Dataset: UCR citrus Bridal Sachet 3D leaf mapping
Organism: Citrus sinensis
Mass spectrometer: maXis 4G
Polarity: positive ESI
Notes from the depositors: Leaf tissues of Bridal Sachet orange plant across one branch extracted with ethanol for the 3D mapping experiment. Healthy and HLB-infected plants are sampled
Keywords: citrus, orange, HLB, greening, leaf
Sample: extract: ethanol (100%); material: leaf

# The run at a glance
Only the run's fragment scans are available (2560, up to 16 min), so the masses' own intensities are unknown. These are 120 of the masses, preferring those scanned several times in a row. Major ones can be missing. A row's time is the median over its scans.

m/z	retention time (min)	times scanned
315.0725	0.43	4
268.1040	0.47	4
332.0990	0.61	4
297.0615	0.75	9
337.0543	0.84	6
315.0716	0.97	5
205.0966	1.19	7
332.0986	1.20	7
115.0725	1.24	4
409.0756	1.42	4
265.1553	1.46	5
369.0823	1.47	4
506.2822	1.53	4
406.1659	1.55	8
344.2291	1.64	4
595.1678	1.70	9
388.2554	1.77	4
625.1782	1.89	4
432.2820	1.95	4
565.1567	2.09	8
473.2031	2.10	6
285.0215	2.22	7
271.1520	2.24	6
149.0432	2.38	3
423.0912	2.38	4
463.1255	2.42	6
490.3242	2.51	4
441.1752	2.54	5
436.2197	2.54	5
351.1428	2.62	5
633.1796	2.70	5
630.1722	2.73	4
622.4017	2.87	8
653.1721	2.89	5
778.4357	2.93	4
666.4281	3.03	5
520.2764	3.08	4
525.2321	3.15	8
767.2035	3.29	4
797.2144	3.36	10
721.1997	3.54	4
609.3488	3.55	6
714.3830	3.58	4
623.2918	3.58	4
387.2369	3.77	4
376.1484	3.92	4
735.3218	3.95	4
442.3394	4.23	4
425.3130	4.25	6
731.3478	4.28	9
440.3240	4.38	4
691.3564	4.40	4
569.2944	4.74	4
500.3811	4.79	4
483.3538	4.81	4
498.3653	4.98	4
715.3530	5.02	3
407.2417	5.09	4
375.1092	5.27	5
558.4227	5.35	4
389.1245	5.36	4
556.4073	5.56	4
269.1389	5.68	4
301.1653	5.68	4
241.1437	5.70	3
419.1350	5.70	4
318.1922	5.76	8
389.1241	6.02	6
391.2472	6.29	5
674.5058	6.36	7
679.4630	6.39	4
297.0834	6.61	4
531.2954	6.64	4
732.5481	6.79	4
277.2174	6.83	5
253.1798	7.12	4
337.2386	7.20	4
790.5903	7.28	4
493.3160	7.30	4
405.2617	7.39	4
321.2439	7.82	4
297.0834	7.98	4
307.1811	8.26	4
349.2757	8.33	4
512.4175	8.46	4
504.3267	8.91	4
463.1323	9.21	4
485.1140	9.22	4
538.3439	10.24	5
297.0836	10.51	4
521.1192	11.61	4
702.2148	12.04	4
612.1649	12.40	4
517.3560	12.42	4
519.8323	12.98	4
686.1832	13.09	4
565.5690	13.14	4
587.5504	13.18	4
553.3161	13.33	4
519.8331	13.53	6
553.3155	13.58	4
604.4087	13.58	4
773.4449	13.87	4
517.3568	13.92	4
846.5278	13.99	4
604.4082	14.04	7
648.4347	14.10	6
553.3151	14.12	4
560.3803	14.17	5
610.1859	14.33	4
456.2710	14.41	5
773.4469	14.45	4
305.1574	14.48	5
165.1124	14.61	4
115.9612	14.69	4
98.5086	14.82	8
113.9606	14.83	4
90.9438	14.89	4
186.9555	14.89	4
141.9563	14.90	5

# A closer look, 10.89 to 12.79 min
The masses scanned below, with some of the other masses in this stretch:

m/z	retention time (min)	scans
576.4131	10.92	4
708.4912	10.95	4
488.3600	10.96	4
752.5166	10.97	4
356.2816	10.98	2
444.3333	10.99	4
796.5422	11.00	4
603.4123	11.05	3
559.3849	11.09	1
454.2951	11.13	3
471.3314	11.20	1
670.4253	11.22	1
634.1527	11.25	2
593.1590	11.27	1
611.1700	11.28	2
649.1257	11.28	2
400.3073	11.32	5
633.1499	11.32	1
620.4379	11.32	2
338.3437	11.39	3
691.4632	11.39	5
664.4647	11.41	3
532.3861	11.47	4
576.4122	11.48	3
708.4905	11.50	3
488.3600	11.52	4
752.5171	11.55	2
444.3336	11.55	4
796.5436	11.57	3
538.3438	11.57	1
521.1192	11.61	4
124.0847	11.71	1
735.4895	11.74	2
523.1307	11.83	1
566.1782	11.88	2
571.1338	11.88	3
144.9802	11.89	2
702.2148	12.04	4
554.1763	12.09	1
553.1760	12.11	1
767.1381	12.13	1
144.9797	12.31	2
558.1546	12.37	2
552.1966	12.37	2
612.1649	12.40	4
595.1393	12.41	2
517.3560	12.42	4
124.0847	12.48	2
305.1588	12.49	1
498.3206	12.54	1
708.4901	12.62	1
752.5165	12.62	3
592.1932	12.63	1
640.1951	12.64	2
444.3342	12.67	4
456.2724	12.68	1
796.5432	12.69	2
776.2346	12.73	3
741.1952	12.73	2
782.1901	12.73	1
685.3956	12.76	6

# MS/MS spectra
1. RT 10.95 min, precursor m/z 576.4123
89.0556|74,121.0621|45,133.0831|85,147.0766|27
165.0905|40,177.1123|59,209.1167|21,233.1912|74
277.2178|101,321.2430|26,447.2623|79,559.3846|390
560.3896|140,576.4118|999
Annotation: Losses from the precursor: NH3 to 559.3846. Fragment formulas: 559.3846 C30H55O9+, 277.2178 C18H29O2+, 233.1912 C16H25O+, 209.1167 C12H17O3+, 177.1123 C8H17O4+, 165.0905 C10H13O2+. [M+NH4]+ of C30H54O9, probably Anapoe-X-114, CC(C)(C)CC(C)(C)c1ccc(OCCOCCOCCOCCOCCOCCOCCOCCO)cc1. Confidence 0.75. Class: Benzene and substituted derivatives.
Chance of each structure for C30H54O9 [M+NH4]+:
Anapoe-X-114, CC(C)(C)CC(C)(C)c1ccc(OCCOCCOCCOCCOCCOCCOCCOCCO)cc1, p=75%
CCCCCCCCc1ccc(OCCOCCOCCOCCOCCOCCOCCOCCO)cc1, p=4%
not listed, p=21%

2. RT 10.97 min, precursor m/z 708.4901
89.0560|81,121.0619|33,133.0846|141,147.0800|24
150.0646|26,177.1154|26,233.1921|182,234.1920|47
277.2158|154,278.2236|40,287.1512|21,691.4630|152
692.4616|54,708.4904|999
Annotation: Losses from the precursor: NH3 to 691.4630. Assigned ions: 692.4616 C35H66NO12+, 691.4630 C36H67O12+, 277.2158 C18H29O2+, 147.0800 C10H11O+, 133.0846 C6H13O3+. Composition C36H70NO12+; not identified further. Confidence 0.98.

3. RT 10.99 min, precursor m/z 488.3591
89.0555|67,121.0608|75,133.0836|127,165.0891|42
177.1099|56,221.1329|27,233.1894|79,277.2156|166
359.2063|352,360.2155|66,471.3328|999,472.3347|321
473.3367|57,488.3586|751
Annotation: Losses from the precursor: NH3 to 471.3328. Peaks explained: 471.3328 C26H47O7+, 359.2063 C18H31O7+, 233.1894 C16H25O+. [M+NH4]+ of C26H46O7, probably CC(C)(C)CC(C)(C)c1ccc(OCCOCCOCCOCCOCCOCCO)cc1. Confidence 0.76. Class: Benzene and substituted derivatives.
Chance of each structure for C26H46O7 [M+NH4]+:
CC(C)(C)CC(C)(C)c1ccc(OCCOCCOCCOCCOCCOCCO)cc1, p=76%
not listed, p=24%

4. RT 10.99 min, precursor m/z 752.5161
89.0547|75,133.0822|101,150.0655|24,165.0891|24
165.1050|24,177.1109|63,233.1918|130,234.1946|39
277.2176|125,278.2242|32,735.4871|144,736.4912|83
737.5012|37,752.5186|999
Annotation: Losses from the precursor: NH3 to 735.4871. Fragment formulas: 735.4871 C38H71O13+, 277.2176 C18H29O2+, 177.1109 C8H17O4+, 165.0891 C10H13O2+. Ion C38H74NO13+, likely [M+NH4]+ of C38H70O13; structure open. Confidence 0.85.
Chance of each structure for C38H70O13 [M+NH4]+:
CC(C)(C)CC(C)(C)c1ccc(OCCOCCOCCOCCOCCOCCOCCOCCOCCOCCOCCOCCO)cc1, p=51%
CCCCCCCCc1ccc(OCCOCCOCCOCCOCCOCCOCCOCCOCCOCCOCCOCCO)cc1, p=15%
not listed, p=34%

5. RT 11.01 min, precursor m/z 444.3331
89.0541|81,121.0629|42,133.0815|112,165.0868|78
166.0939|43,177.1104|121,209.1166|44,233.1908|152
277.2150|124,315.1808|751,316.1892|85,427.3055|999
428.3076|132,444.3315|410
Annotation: Losses from the precursor: NH3 to 427.3055. Fragments: 427.3055 C24H43O6+, 315.1808 C16H27O6+. [M+NH4]+ of C24H42O6, probably CC(C)(C)CC(C)(C)c1ccc(OCCOCCOCCOCCOCCO)cc1. Confidence 0.73. Class: Benzene and substituted derivatives.
Chance of each structure for C24H42O6 [M+NH4]+:
CC(C)(C)CC(C)(C)c1ccc(OCCOCCOCCOCCOCCO)cc1, p=73%
CCCCCC(C)(C)c1ccc(OCCOCCOCCOCCOCCO)cc1, p=5%
not listed, p=22%

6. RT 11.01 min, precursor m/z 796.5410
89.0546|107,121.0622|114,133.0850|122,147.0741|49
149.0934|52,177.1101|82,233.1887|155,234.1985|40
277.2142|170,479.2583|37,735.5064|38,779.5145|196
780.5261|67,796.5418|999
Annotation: Losses from the precursor: NH3 to 779.5145. Best ion formula, uncertain: C40H78NO14+. This scan alone may not settle the call. Confidence 0.81.
Chance of each structure for C40H74O14 [M+NH4]+:
Triton X-100.13, CC(C)(C)CC(C)(C)c1ccc(OCCOCCOCCOCCOCCOCCOCCOCCOCCOCCOCCOCCOCCO)cc1, p=11%
CCCCCCCCc1ccc(OCCOCCOCCOCCOCCOCCOCCOCCOCCOCCOCCOCCOCCO)cc1, p=8%
not listed, p=81%

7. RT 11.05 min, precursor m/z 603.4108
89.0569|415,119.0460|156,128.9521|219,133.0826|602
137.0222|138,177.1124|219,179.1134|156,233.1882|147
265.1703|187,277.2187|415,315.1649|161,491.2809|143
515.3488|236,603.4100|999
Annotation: Best ion formula, uncertain: C32H59O10+. This scan alone may not settle the call.

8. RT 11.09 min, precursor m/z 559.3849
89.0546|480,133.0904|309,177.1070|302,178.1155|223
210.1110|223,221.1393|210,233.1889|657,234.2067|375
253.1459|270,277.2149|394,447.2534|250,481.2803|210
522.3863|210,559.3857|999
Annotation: Best ion formula, uncertain: C30H55O9+. This scan alone may not settle the call.

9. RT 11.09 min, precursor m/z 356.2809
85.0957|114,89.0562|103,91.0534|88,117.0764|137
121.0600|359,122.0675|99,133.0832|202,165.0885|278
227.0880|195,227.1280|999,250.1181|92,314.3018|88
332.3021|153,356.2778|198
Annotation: Best ion formula, uncertain: C20H38NO4+. Much of the strong signal is not assigned to this ion.

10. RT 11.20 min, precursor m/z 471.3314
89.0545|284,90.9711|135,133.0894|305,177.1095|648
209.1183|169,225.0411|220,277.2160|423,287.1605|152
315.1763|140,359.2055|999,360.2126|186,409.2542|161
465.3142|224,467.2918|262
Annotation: Best ion formula, uncertain: C26H47O7+. This scan alone may not settle the call.

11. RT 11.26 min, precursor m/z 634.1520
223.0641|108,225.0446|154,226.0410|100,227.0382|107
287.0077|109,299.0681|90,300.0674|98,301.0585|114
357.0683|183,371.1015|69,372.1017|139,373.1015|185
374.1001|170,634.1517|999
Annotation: Candidate ion formulas, none certain: C25H33NO16P+ 0.08.

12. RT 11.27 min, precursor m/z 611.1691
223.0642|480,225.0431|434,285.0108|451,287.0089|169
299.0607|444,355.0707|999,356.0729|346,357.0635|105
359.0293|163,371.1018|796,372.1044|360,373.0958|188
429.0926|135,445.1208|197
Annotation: Likely siloxane background ion. Confidence 0.95.

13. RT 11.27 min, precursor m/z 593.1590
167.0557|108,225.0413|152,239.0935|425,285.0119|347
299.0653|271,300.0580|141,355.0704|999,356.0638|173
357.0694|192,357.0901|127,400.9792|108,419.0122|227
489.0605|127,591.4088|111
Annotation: Likely siloxane background ion. This scan alone may not settle the call. Confidence 0.93.

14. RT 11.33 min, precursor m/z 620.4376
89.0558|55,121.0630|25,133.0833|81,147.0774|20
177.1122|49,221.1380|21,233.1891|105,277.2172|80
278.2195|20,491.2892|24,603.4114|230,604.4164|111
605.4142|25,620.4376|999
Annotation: Losses from the precursor: NH3 to 603.4114. Assigned product ions: 603.4114 C32H59O10+, 277.2172 C18H29O2+, 233.1891 C16H25O+, 177.1122 C8H17O4+. [M+NH4]+ of C32H58O10; best candidate, uncertain: Igepal CA, CC(C)(C)CC(C)(C)c1ccc(OCCOCCOCCOCCOCCOCCOCCOCCOCCO)cc1. Confidence 0.59. Class: Benzene and substituted derivatives.
Chance of each structure for C32H58O10 [M+NH4]+:
Igepal CA, CC(C)(C)CC(C)(C)c1ccc(OCCOCCOCCOCCOCCOCCOCCOCCOCCO)cc1, p=59%
CCCCCCCCc1ccc(OCCOCCOCCOCCOCCOCCOCCOCCOCCO)cc1, p=13%
not listed, p=28%

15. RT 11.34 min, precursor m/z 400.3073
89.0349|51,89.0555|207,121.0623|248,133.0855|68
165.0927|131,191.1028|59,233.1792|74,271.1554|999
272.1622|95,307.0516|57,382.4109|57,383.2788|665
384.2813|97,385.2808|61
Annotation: Losses from the precursor: NH3 to 383.2788. [M+NH4]+ of C22H38O5; best candidate, uncertain: Triton X-45(n=4), CC(C)(C)CC(C)(C)c1ccc(OCCOCCOCCOCCO)cc1. Confidence 0.52. Class: Benzene and substituted derivatives. This scan alone may not settle the call.
Chance of each structure for C22H38O5 [M+NH4]+:
Triton X-45(n=4), CC(C)(C)CC(C)(C)c1ccc(OCCOCCOCCOCCO)cc1, p=52%
not listed, p=48%

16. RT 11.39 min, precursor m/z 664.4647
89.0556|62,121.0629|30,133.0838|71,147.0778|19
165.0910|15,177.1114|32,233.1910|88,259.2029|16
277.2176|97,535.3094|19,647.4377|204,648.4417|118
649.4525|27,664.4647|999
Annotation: Losses from the precursor: NH3 to 647.4377. Fragment formulas: 647.4377 C34H63O11+, 277.2176 C18H29O2+. [M+NH4]+ of C34H62O11; best candidate, uncertain: Oxtoxynol-10, CC(C)(C)CC(C)(C)c1ccc(OCCOCCOCCOCCOCCOCCOCCOCCOCCOCCO)cc1. Confidence 0.60. Class: Benzene and substituted derivatives.
Chance of each structure for C34H62O11 [M+NH4]+:
Oxtoxynol-10, CC(C)(C)CC(C)(C)c1ccc(OCCOCCOCCOCCOCCOCCOCCOCCOCCOCCO)cc1, p=60%
CCCCCCCCc1ccc(OCCOCCOCCOCCOCCOCCOCCOCCOCCOCCO)cc1, p=10%
CCCCCC(C)(C)c1ccc(OCCOCCOCCOCCOCCOCCOCCOCCOCCOCCO)cc1, p=4%
not listed, p=26%

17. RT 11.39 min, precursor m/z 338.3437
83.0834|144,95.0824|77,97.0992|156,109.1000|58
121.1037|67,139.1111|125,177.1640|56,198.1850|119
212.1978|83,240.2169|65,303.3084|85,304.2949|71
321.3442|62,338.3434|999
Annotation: Fragment formulas: 198.1850 C12H24NO+, 177.1640 C13H21+, 139.1111 C9H15O+, 109.1000 C8H13+. Best ion formula, uncertain: C22H44NO+.

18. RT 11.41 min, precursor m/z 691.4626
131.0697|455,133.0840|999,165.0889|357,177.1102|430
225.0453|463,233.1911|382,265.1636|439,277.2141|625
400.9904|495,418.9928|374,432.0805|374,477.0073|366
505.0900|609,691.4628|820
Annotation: Best ion formula, uncertain: C36H67O12+. This scan alone may not settle the call. Much of the strong signal is not assigned to this ion.

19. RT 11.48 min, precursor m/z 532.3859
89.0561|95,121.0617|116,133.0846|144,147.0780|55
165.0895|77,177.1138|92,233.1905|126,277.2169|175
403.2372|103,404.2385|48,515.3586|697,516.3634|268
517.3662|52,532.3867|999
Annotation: Losses from the precursor: NH3 to 515.3586. Assigned product ions: 515.3586 C28H51O8+, 277.2169 C18H29O2+, 233.1905 C16H25O+. [M+NH4]+ of C28H50O8, probably CC(C)(C)CC(C)(C)c1ccc(OCCOCCOCCOCCOCCOCCOCCO)cc1. Confidence 0.76. Class: Benzene and substituted derivatives.
Chance of each structure for C28H50O8 [M+NH4]+:
CC(C)(C)CC(C)(C)c1ccc(OCCOCCOCCOCCOCCOCCOCCO)cc1, p=76%
CCCCCC(C)(C)c1ccc(OCCOCCOCCOCCOCCOCCOCCO)cc1, p=4%
not listed, p=20%

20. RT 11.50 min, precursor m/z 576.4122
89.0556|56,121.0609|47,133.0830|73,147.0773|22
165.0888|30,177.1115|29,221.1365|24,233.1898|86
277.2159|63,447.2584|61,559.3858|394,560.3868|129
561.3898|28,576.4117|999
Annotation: Losses from the precursor: NH3 to 559.3858. Assigned ions: 559.3858 C30H55O9+, 277.2159 C18H29O2+, 233.1898 C16H25O+. [M+NH4]+ of C30H54O9, probably Anapoe-X-114, CC(C)(C)CC(C)(C)c1ccc(OCCOCCOCCOCCOCCOCCOCCOCCO)cc1. Confidence 0.75. Class: Benzene and substituted derivatives.
Chance of each structure for C30H54O9 [M+NH4]+:
Anapoe-X-114, CC(C)(C)CC(C)(C)c1ccc(OCCOCCOCCOCCOCCOCCOCCOCCO)cc1, p=75%
CCCCCCCCc1ccc(OCCOCCOCCOCCOCCOCCOCCOCCO)cc1, p=4%
not listed, p=21%

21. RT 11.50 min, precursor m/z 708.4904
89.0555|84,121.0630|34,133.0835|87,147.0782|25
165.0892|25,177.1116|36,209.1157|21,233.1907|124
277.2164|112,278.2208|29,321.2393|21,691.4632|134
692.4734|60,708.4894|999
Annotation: Losses from the precursor: NH3 to 691.4632. Peaks explained: 691.4632 C36H67O12+, 233.1907 C16H25O+. [M+NH4]+ of C36H66O12; best candidate, uncertain: Octoxynol-11, CC(C)(C)CC(C)(C)c1ccc(OCCOCCOCCOCCOCCOCCOCCOCCOCCOCCOCCO)cc1. Confidence 0.50.
Chance of each structure for C36H66O12 [M+NH4]+:
Octoxynol-11, CC(C)(C)CC(C)(C)c1ccc(OCCOCCOCCOCCOCCOCCOCCOCCOCCOCCOCCO)cc1, p=50%
CCCCCCCCc1ccc(OCCOCCOCCOCCOCCOCCOCCOCCOCCOCCOCCO)cc1, p=11%
not listed, p=39%

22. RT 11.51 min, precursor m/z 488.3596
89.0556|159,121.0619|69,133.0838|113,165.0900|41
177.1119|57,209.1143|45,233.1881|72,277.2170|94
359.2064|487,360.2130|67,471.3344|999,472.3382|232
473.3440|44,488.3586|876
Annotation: Losses from the precursor: NH3 to 471.3344. Fragment formulas: 471.3344 C26H47O7+, 359.2064 C18H31O7+, 233.1881 C16H25O+. [M+NH4]+ of C26H46O7, probably CC(C)(C)CC(C)(C)c1ccc(OCCOCCOCCOCCOCCOCCO)cc1. Confidence 0.76. Class: Benzene and substituted derivatives.
Chance of each structure for C26H46O7 [M+NH4]+:
CC(C)(C)CC(C)(C)c1ccc(OCCOCCOCCOCCOCCOCCO)cc1, p=76%
not listed, p=24%

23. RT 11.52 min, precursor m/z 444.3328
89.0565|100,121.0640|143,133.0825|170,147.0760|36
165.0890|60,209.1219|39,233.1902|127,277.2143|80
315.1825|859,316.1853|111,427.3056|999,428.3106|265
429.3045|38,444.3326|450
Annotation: Losses from the precursor: NH3 to 427.3056. Composition C24H46NO6+; not identified further. This scan alone may not settle the call.

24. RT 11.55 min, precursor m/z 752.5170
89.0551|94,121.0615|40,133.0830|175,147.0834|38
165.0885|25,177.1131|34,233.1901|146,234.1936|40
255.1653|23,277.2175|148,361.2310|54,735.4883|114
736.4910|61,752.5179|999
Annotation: Losses from the precursor: NH3 to 735.4883. Ion C38H74NO13+, likely [M+NH4]+ of C38H70O13; structure open. This scan alone may not settle the call. Confidence 0.92.
Chance of each structure for C38H70O13 [M+NH4]+:
CC(C)(C)CC(C)(C)c1ccc(OCCOCCOCCOCCOCCOCCOCCOCCOCCOCCOCCOCCO)cc1, p=25%
CCCCCCCCc1ccc(OCCOCCOCCOCCOCCOCCOCCOCCOCCOCCOCCOCCO)cc1, p=15%
not listed, p=60%

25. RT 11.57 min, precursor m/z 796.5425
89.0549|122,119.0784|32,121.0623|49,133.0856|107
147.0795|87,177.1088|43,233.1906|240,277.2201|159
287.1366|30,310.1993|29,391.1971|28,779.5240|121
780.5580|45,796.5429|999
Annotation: [M+NH4]+ of C40H74O14; a weak lead is Triton X-100.13, CC(C)(C)CC(C)(C)c1ccc(OCCOCCOCCOCCOCCOCCOCCOCCOCCOCCOCCOCCOCCO)cc1 or something close to it. This scan alone may not settle the call. Confidence 0.51.
Chance of each structure for C40H74O14 [M+NH4]+:
Triton X-100.13, CC(C)(C)CC(C)(C)c1ccc(OCCOCCOCCOCCOCCOCCOCCOCCOCCOCCOCCOCCOCCO)cc1, p=30%
CCCCCCCCc1ccc(OCCOCCOCCOCCOCCOCCOCCOCCOCCOCCOCCOCCOCCO)cc1, p=12%
not listed, p=58%

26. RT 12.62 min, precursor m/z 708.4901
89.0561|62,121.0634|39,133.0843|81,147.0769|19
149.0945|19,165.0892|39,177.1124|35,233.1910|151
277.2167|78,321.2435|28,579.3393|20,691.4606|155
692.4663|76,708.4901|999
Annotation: Losses from the precursor: NH3 to 691.4606. Fragments: 691.4606 C36H67O12+, 277.2167 C18H29O2+, 233.1910 C16H25O+, 165.0892 C10H13O2+, 133.0843 C6H13O3+, 121.0634 C8H9O+. [M+NH4]+ of C36H66O12; best candidate, uncertain: Octoxynol-11, CC(C)(C)CC(C)(C)c1ccc(OCCOCCOCCOCCOCCOCCOCCOCCOCCOCCOCCO)cc1. Confidence 0.51.
Chance of each structure for C36H66O12 [M+NH4]+:
Octoxynol-11, CC(C)(C)CC(C)(C)c1ccc(OCCOCCOCCOCCOCCOCCOCCOCCOCCOCCOCCO)cc1, p=51%
CCCCCCCCc1ccc(OCCOCCOCCOCCOCCOCCOCCOCCOCCOCCOCCO)cc1, p=11%
not listed, p=38%

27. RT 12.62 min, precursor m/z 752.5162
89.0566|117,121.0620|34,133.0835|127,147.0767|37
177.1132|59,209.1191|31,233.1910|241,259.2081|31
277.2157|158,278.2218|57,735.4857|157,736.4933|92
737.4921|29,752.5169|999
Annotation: Losses from the precursor: NH3 to 735.4857. Assigned product ions: 735.4857 C38H71O13+, 277.2157 C18H29O2+, 233.1910 C16H25O+. [M+NH4]+ of C38H70O13; a weak lead is CC(C)(C)CC(C)(C)c1ccc(OCCOCCOCCOCCOCCOCCOCCOCCOCCOCCOCCOCCO)cc1 or something close to it. Confidence 0.52.
Chance of each structure for C38H70O13 [M+NH4]+:
CC(C)(C)CC(C)(C)c1ccc(OCCOCCOCCOCCOCCOCCOCCOCCOCCOCCOCCOCCO)cc1, p=47%
CCCCCCCCc1ccc(OCCOCCOCCOCCOCCOCCOCCOCCOCCOCCOCCOCCO)cc1, p=12%
not listed, p=41%

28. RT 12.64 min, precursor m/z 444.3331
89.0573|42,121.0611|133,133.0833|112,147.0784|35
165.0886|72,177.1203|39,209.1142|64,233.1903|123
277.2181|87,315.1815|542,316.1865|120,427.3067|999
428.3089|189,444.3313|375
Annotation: Losses from the precursor: NH3 to 427.3067. Peaks explained: 427.3067 C24H43O6+, 315.1815 C16H27O6+, 233.1903 C16H25O+. [M+NH4]+ of C24H42O6, probably CC(C)(C)CC(C)(C)c1ccc(OCCOCCOCCOCCOCCO)cc1. Confidence 0.74. Class: Benzene and substituted derivatives.
Chance of each structure for C24H42O6 [M+NH4]+:
CC(C)(C)CC(C)(C)c1ccc(OCCOCCOCCOCCOCCO)cc1, p=74%
CCCCCC(C)(C)c1ccc(OCCOCCOCCOCCOCCO)cc1, p=5%
not listed, p=21%

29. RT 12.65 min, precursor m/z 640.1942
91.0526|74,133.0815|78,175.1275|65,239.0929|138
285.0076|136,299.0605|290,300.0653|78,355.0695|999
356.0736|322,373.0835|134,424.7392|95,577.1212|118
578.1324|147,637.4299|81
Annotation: Likely siloxane background ion. This scan alone may not settle the call. Confidence 0.93.

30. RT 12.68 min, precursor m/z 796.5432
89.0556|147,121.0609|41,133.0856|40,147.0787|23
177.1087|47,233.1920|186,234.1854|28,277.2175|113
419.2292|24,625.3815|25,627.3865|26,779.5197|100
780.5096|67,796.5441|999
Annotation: Losses from the precursor: NH3 to 779.5197. Fragment formulas: 780.5096 C39H74NO14+, 779.5197 C40H75O14+, 277.2175 C18H29O2+, 133.0856 C6H13O3+. Composition C40H78NO14+; not identified further. Confidence 0.96.

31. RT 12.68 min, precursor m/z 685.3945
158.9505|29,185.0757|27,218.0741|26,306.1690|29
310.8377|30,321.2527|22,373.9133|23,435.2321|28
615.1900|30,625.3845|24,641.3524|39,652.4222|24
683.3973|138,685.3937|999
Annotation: Best ion formula, uncertain: C34H62KO11+. Another ion of the same compound would help confirm this.

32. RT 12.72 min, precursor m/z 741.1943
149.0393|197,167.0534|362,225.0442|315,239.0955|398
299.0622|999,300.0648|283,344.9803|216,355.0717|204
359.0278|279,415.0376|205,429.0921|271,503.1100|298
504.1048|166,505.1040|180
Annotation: Likely siloxane background ion. This scan alone may not settle the call. Confidence 0.93.

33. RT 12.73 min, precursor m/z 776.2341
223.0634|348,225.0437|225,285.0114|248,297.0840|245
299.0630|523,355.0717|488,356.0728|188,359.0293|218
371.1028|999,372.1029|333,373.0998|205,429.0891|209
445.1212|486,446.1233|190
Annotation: Likely siloxane background ion. This scan alone may not settle the call. Confidence 0.93.

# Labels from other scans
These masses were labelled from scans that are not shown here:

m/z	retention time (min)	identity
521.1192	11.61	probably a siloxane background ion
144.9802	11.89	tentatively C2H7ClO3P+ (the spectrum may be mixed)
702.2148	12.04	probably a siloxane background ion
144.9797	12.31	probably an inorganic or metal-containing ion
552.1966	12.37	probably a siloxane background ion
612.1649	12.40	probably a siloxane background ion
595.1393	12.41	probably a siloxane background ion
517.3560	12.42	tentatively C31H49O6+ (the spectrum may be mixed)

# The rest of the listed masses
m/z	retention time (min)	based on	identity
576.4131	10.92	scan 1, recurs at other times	likely Anapoe-X-114, C30H54O9 [M+NH4]+, usually a lab contaminant (perhaps background, or a peak's tail)
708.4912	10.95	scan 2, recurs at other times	C36H70NO12+ (perhaps background, or a peak's tail)
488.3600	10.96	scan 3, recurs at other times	likely CC(C)(C)CC(C)(C)c1ccc(OCCOCCOCCOCCOCCOCCO)cc1, C26H46O7 [M+NH4]+, usually a lab contaminant (perhaps background, or a peak's tail)
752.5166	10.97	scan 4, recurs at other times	probably C38H70O13 [M+NH4]+ (perhaps background, or a peak's tail)
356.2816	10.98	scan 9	tentatively C20H38NO4+ (the spectrum may be mixed)
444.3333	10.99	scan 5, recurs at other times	likely CC(C)(C)CC(C)(C)c1ccc(OCCOCCOCCOCCOCCO)cc1, C24H42O6 [M+NH4]+, usually a lab contaminant (perhaps background, or a peak's tail)
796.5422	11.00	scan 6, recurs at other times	tentatively C40H78NO14+ (perhaps background, or a peak's tail)
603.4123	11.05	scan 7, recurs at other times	tentatively C32H59O10+ (perhaps background, or a peak's tail)
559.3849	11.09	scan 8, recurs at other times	tentatively C30H55O9+ (perhaps background, or a peak's tail)
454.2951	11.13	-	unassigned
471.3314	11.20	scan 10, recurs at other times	tentatively C26H47O7+ (perhaps background, or a peak's tail)
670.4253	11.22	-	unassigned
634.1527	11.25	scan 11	unassigned
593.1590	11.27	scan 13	probably a siloxane background ion
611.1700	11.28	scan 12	probably a siloxane background ion
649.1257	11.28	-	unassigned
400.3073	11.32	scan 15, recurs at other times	tentatively Triton X-45(n=4), C22H38O5 [M+NH4]+, usually a lab contaminant (perhaps background, or a peak's tail)
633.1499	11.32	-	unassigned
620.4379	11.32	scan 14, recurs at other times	tentatively Igepal CA, C32H58O10 [M+NH4]+, usually a lab contaminant (perhaps background, or a peak's tail)
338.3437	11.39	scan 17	tentatively C22H44NO+
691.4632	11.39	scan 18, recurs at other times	tentatively C36H67O12+ (the spectrum may be mixed) (perhaps background, or a peak's tail)
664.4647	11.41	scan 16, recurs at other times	tentatively Oxtoxynol-10, C34H62O11 [M+NH4]+, usually a lab contaminant (perhaps background, or a peak's tail)
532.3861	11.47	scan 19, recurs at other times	likely CC(C)(C)CC(C)(C)c1ccc(OCCOCCOCCOCCOCCOCCOCCO)cc1, C28H50O8 [M+NH4]+, usually a lab contaminant (perhaps background, or a peak's tail)
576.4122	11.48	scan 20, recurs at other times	likely Anapoe-X-114, C30H54O9 [M+NH4]+, usually a lab contaminant (perhaps background, or a peak's tail)
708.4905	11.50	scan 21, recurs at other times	tentatively Octoxynol-11, C36H66O12 [M+NH4]+, usually a lab contaminant (perhaps background, or a peak's tail)
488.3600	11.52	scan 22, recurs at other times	likely CC(C)(C)CC(C)(C)c1ccc(OCCOCCOCCOCCOCCOCCO)cc1, C26H46O7 [M+NH4]+, usually a lab contaminant (perhaps background, or a peak's tail)
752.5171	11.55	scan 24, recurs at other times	probably C38H70O13 [M+NH4]+ (perhaps background, or a peak's tail)
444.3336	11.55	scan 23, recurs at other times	probably C24H46NO6+ (perhaps background, or a peak's tail)
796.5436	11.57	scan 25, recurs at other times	tentatively Triton X-100.13 or an isomer, C40H74O14 [M+NH4]+, usually a lab contaminant (perhaps background, or a peak's tail)
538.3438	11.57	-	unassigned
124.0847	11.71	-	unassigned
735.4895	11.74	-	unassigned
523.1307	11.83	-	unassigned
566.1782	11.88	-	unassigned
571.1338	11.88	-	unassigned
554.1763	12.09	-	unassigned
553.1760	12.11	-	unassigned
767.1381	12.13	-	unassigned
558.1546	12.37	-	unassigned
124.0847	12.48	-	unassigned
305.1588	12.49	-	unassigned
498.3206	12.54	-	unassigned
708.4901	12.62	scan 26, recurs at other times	tentatively Octoxynol-11, C36H66O12 [M+NH4]+, usually a lab contaminant (perhaps background, or a peak's tail)
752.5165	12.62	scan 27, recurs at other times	tentatively CC(C)(C)CC(C)(C)c1ccc(OCCOCCOCCOCCOCCOCCOCCOCCOCCOCCOCCOCCO)cc1 or an isomer, C38H70O13 [M+NH4]+, usually a lab contaminant (perhaps background, or a peak's tail)
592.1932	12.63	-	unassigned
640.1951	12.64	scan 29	probably a siloxane background ion
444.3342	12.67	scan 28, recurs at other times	likely CC(C)(C)CC(C)(C)c1ccc(OCCOCCOCCOCCOCCO)cc1, C24H42O6 [M+NH4]+, usually a lab contaminant (perhaps background, or a peak's tail)
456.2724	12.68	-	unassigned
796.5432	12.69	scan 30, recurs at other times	C40H78NO14+ (perhaps background, or a peak's tail)
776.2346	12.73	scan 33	probably a siloxane background ion
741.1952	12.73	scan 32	probably a siloxane background ion
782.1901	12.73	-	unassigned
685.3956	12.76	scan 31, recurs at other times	tentatively C34H62KO11+ (perhaps background, or a peak's tail)